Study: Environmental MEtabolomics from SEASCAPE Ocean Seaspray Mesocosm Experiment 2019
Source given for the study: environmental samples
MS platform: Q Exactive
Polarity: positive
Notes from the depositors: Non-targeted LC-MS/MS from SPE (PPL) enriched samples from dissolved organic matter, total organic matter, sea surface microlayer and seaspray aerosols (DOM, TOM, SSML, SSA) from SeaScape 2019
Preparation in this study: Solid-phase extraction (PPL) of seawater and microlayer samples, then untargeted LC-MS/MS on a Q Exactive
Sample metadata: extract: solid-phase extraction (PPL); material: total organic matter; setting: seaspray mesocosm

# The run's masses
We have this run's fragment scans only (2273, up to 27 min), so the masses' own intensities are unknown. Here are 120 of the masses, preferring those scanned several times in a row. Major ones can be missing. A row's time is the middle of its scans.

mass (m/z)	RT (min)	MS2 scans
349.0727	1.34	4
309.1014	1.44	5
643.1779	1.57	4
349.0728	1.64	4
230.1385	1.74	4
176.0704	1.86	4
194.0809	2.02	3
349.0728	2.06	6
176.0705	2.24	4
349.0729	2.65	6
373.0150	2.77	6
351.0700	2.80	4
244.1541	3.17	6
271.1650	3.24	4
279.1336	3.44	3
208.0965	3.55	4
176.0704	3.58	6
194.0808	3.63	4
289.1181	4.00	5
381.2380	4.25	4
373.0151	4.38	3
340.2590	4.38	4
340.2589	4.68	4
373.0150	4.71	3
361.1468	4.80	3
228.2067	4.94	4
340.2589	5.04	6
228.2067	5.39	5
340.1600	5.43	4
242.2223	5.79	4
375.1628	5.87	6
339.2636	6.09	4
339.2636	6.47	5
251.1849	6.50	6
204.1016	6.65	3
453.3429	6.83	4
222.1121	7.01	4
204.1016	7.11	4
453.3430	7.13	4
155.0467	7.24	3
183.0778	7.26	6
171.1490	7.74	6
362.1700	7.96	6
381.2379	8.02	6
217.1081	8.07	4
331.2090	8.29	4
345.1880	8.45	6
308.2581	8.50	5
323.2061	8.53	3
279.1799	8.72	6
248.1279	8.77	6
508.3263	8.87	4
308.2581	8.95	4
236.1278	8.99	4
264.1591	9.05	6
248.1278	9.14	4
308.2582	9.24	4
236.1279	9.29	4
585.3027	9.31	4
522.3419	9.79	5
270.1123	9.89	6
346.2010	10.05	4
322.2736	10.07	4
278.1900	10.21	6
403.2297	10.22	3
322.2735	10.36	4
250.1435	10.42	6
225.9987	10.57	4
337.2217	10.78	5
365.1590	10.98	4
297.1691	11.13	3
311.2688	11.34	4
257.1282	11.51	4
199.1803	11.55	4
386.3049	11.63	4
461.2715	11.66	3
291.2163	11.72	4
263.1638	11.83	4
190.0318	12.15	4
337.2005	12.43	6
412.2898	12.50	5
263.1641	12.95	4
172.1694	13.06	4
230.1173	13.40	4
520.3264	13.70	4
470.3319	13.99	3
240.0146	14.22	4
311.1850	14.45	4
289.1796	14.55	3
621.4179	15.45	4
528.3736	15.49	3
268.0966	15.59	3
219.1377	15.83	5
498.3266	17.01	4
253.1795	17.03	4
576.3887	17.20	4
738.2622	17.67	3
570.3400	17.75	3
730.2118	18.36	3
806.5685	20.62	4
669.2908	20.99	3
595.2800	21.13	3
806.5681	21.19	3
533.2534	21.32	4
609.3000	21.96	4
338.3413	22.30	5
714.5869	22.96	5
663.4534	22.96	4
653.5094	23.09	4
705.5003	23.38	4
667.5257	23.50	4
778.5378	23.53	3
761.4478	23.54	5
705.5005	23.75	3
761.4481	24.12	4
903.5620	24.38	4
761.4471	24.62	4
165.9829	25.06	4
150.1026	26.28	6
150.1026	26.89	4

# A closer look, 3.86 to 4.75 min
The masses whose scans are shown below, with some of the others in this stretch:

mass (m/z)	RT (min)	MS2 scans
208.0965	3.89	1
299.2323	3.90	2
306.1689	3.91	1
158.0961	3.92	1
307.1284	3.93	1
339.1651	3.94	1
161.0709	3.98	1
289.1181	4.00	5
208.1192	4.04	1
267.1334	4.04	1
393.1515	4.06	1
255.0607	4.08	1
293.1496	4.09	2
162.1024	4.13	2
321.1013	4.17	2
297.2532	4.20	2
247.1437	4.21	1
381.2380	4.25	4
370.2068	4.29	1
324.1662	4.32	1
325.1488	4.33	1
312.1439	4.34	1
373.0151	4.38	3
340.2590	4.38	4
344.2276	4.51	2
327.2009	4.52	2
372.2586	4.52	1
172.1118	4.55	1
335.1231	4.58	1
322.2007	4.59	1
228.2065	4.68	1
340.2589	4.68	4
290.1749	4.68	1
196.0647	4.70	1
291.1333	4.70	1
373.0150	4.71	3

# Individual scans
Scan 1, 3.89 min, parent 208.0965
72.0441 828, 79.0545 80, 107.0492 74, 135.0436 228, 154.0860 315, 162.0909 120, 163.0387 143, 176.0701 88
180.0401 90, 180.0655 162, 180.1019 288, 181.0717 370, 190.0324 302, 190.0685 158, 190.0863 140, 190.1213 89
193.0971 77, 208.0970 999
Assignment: Neutral losses: H2O to 190.0863, CO to 180.1019, C2H4 to 180.0655, C2H7N to 163.0387. Likely formula C11H13NO3 ([M+H]+, ion C11H14NO3+).

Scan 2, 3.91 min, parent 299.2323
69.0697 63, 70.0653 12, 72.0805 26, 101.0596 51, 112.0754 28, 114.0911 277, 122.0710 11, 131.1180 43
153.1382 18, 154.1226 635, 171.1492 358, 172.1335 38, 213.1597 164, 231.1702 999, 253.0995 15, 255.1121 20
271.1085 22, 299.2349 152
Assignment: Neutral losses: C5H8 to 231.1702. Likely formula C16H30N2O3 ([M+H]+, ion C16H31N2O3+).

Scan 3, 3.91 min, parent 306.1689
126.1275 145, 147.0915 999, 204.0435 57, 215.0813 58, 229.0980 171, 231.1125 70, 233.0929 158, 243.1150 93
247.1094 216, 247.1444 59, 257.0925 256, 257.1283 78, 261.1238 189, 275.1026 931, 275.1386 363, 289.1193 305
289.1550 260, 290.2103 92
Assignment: Low-mass fragments fit 147.0915 C9H11N2+, 126.1275 C8H16N+.

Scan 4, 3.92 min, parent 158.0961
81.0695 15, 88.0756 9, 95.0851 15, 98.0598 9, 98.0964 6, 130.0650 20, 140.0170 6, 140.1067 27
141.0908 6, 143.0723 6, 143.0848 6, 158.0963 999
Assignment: Neutral losses: C2H4 to 130.0650. Composition C11H12N+; not identified further.

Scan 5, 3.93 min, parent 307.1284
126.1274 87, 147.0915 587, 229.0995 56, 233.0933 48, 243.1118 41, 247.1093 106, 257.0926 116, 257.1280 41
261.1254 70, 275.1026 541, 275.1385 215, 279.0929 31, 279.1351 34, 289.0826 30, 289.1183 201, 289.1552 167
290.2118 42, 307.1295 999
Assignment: Ion formula probably C15H19N2O5+.

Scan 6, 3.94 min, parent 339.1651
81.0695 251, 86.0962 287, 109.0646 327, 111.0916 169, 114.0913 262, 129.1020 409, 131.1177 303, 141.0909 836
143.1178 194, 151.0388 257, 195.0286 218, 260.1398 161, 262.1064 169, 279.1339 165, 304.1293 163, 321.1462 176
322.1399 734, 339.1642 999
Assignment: Neutral losses: NH3 to 322.1399, H2O + NH3 to 304.1293. Ion formula probably C15H23N4O5+. This scan alone may not settle the call.

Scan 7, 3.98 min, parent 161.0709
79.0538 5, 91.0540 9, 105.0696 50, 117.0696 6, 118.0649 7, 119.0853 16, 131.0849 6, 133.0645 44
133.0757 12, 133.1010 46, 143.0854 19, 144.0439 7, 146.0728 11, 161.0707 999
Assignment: Neutral losses: NH3 to 144.0439, CO to 133.0757, HNCO to 118.0649. Likely formula C9H8N2O ([M+H]+, ion C9H9N2O+).

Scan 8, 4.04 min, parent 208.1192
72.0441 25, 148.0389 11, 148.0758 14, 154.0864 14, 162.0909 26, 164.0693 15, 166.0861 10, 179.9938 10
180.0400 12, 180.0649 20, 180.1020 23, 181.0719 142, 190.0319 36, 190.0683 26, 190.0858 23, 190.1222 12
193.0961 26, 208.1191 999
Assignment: Ion formula probably C9H14N5O+. This spectrum alone may not be enough to confirm it.

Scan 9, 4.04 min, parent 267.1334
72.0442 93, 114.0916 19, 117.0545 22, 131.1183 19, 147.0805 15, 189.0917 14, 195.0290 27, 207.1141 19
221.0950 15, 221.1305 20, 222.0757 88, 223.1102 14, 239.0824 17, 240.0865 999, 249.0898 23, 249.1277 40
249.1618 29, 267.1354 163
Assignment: Ion formula probably C13H19N2O4+. This spectrum alone may not be enough to confirm it. Some main peaks are unassigned, so the spectrum may be mixed.

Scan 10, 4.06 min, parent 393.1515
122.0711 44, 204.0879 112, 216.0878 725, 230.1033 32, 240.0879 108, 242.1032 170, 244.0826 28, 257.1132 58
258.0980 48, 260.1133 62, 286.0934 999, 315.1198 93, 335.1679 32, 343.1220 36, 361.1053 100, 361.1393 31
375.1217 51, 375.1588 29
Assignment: Ion formula probably C16H21N6O6+.
Candidates for C16H20N6O6 [M+H]+, with the chance of each: COC(=O)NC(C(=O)OC)C(O)Cc1c(C)nc2n(C)c3nc[nH]c3c(=O)n12: 25% | COC(Cc1c(C)nc2n(C)c3nc[nH]c3c(=O)n12)C(NC(=O)CO)C(=O)O (in silico): 3% | other: 72%

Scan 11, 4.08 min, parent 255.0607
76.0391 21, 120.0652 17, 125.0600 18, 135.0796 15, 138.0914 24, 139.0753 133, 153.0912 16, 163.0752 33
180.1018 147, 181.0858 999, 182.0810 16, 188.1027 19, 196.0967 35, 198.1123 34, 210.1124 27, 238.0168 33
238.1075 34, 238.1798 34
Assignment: Ion formula probably C10H11N2O6+. This scan alone may not settle the call. Some main peaks are unassigned, so the spectrum may be mixed.

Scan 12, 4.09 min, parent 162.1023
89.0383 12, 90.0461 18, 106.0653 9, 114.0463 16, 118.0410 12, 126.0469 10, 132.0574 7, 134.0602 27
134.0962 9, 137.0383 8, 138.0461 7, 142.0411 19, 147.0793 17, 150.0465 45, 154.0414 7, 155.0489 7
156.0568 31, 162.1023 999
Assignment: Low-mass fragments fit 134.0962 C9H12N+, 106.0653 C7H8N+, 89.0383 C7H5+.

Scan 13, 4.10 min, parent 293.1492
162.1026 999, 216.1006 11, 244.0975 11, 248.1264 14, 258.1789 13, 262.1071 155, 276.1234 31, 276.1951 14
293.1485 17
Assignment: Neutral losses: CH5N to 262.1071. Composition C15H21N2O4+; not identified further. This scan alone may not settle the call.

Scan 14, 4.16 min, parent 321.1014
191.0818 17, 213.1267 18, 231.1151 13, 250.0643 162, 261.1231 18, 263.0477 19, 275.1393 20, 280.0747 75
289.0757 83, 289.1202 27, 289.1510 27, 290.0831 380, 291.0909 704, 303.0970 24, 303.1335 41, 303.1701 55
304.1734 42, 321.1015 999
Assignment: Neutral losses: CH2O to 291.0909, CH4O to 289.0757. Candidate ion formulas, none certain: C14H17N4O3S+, score 0.63; C22H13N2O+, score 0.19. Top candidate: [M+H]+ of C14H16N4O3S.

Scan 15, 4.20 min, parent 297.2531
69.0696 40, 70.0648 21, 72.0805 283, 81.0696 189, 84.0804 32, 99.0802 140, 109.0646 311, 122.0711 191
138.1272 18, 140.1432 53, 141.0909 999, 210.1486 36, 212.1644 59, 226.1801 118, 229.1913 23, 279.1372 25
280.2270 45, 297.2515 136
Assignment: Composition C17H33N2O2+; not identified further.

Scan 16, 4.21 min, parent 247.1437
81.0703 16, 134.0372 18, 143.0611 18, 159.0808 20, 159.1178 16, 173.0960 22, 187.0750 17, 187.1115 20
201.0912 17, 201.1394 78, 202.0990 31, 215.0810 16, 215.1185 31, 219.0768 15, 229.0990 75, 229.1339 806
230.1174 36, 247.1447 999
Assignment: Composition C14H19N2O2+; not identified further.

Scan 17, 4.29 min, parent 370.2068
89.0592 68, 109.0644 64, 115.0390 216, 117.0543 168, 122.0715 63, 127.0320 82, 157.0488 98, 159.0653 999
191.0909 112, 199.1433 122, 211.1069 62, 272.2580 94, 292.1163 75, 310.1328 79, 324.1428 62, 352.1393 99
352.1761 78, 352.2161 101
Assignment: Low-mass fragments fit 159.0653 C7H11O4+, 117.0543 C5H9O3+, 115.0390 C5H7O3+, 109.0644 C7H9O+, 89.0592 C4H9O2+. Candidate ion formulas, none certain: C15H32NO9+, score 0.50.

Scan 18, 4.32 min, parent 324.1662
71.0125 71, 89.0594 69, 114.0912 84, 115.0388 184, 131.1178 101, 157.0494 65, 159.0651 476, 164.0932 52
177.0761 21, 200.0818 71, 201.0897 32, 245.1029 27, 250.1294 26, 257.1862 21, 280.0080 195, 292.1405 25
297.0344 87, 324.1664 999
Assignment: Low-mass fragments fit 159.0651 C7H11O4+, 131.1178 C6H15N2O+, 115.0388 C5H7O3+, 114.0912 C6H12NO+, 71.0125 C3H3O2+.

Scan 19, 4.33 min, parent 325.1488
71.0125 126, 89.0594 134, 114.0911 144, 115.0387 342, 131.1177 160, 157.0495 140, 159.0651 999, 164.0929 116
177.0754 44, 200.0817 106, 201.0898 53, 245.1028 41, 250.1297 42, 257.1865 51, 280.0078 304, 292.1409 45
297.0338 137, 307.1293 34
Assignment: Likely formula C13H24O9 ([M+H]+, ion C13H25O9+).

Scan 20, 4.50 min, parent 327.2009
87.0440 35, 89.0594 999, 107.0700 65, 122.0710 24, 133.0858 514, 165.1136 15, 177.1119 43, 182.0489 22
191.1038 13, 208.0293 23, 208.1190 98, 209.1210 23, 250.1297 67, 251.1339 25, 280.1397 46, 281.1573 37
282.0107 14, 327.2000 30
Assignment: [M+H]+ of C14H30O8, probably heptaethylene glycol, OCCOCCOCCOCCOCCOCCOCCO.
Candidates for C14H30O8 [M+H]+, with the chance of each: heptaethylene glycol, OCCOCCOCCOCCOCCOCCOCCO: 90% | other: 10%

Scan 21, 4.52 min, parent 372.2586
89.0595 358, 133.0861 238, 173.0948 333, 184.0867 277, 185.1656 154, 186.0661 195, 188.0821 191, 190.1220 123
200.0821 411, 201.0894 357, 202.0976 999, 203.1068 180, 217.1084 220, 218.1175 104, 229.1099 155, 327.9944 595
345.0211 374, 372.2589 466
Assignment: Composition C16H38NO8+; not identified further. This scan alone may not settle the call.

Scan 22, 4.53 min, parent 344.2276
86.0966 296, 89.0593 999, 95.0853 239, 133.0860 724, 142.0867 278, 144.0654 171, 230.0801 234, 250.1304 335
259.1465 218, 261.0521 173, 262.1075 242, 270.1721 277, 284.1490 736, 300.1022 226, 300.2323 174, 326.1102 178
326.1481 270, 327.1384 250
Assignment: Elutes with scan 20, and the two masses fit one molecule, C14H30O8, as [M+H]+ there and [M+NH4]+ here. Without that clue: Low-mass fragments fit 144.0654 C6H10NO3+, 133.0860 C6H13O3+, 95.0853 C7H11+, 89.0593 C4H9O2+, 86.0966 C5H12N+. Often a marker: 133.0860 (polyethylene glycol unit), 89.0593 (polyethylene glycol unit), 86.0966 (leucine or isoleucine immonium); isomers are possible.

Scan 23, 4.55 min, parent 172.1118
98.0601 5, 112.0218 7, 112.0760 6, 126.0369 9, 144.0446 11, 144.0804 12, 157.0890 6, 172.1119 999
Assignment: Neutral losses: C2H4 to 144.0804. Likely formula C12H13N ([M+H]+, ion C12H14N+).

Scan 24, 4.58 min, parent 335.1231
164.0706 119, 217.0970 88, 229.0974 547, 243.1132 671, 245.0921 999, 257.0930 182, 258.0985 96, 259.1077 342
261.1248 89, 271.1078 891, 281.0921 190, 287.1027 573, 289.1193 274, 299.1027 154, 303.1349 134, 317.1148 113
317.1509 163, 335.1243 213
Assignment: Neutral losses: 2 H2O to 299.1027, 3 H2O to 281.0921, CH2O2 + H2O to 271.1078. Likely formula C16H18N2O6 ([M+H]+, ion C16H19N2O6+).

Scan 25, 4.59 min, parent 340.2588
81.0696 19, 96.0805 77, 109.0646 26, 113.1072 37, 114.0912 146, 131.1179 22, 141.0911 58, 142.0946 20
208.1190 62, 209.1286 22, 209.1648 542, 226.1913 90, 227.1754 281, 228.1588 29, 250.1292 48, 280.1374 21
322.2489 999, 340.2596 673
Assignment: Neutral losses: H2O to 322.2489. [M+H]+ of C18H33N3O3, probably O=C1CCCCCNC(=O)CCCCCNC(=O)CCCCCN1.
Candidates for C18H33N3O3 [M+H]+, with the chance of each: O=C1CCCCCNC(=O)CCCCCNC(=O)CCCCCN1: 73% | other: 27%

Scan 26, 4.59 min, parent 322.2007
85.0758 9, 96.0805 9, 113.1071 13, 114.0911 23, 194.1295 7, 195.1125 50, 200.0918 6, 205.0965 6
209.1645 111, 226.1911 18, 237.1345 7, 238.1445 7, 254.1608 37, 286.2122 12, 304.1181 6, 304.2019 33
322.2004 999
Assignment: Low-mass fragments fit 114.0911 C6H12NO+, 113.1071 C6H13N2+, 96.0805 C6H10N+, 85.0758 C4H9N2+.

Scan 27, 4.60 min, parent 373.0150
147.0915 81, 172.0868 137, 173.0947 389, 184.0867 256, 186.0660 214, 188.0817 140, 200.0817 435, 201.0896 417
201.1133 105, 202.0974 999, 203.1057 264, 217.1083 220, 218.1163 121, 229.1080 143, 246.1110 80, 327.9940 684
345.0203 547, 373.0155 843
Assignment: Neutral losses: CO to 345.0203, CH3NO to 327.9940. Low-mass fragments fit 172.0868 C10H10N3+, 147.0915 C9H11N2+. Candidate ion formulas, none certain: C10H16BrClN6NaO+, score 0.62. Top candidate: [M+Na]+ of C10H16BrClN6O.

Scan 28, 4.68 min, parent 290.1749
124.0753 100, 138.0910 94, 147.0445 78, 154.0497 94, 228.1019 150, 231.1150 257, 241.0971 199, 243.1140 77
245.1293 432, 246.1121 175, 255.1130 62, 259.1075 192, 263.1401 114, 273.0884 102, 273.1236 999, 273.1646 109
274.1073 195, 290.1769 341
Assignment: Ion formula probably C17H24NO3+. Some main peaks are unassigned, so the spectrum may be mixed.

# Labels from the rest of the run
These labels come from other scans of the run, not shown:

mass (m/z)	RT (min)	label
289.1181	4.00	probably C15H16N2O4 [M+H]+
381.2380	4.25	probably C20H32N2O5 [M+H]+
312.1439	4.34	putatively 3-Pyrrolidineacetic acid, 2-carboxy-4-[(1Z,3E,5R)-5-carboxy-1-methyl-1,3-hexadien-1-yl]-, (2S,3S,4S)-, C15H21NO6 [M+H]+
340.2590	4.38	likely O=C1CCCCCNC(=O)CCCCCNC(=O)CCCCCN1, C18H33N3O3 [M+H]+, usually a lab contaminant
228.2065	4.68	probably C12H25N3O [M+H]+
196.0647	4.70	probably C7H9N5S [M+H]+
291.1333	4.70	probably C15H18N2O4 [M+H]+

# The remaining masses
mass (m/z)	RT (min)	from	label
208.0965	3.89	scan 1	probably C11H13NO3 [M+H]+
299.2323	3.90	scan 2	probably C16H30N2O3 [M+H]+
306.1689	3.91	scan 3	not assigned
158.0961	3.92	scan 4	probably C11H12N+
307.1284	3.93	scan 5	tentatively C15H19N2O5+
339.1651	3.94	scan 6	tentatively C15H23N4O5+
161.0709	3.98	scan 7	probably C9H8N2O [M+H]+
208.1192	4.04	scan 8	tentatively C9H14N5O+
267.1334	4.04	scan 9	tentatively C13H19N2O4+ (the spectrum may be mixed)
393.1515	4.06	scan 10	tentatively C16H21N6O6+
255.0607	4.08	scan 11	tentatively C10H11N2O6+ (the spectrum may be mixed)
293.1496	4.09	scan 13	probably C15H21N2O4+
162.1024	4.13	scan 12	not assigned
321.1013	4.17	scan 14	not assigned
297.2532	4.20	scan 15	C17H33N2O2+
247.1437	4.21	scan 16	C14H19N2O2+
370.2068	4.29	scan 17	not assigned
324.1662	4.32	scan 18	not assigned
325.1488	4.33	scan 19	probably C13H24O9 [M+H]+
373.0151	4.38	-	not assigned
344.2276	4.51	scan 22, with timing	probably [M+NH4]+ of the molecule that gives 327.2009 (likely heptaethylene glycol), usually a lab contaminant
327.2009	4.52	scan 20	likely heptaethylene glycol, C14H30O8 [M+H]+, usually a lab contaminant
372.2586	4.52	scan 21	probably C16H38NO8+, in a PEG-type series, so probably a contaminant
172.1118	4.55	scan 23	probably C12H13N [M+H]+
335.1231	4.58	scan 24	probably C16H18N2O6 [M+H]+
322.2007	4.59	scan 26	not assigned
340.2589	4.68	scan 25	likely O=C1CCCCCNC(=O)CCCCCNC(=O)CCCCCN1, C18H33N3O3 [M+H]+, usually a lab contaminant
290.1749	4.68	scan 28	tentatively C17H24NO3+ (the spectrum may be mixed)
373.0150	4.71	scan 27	not assigned

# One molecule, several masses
- At 4.52 min, 2 masses probably come from one molecule, likely heptaethylene glycol (C14H30O8), usually a lab contaminant: 327.2009 [M+H]+ and 344.2276 [M+NH4]+.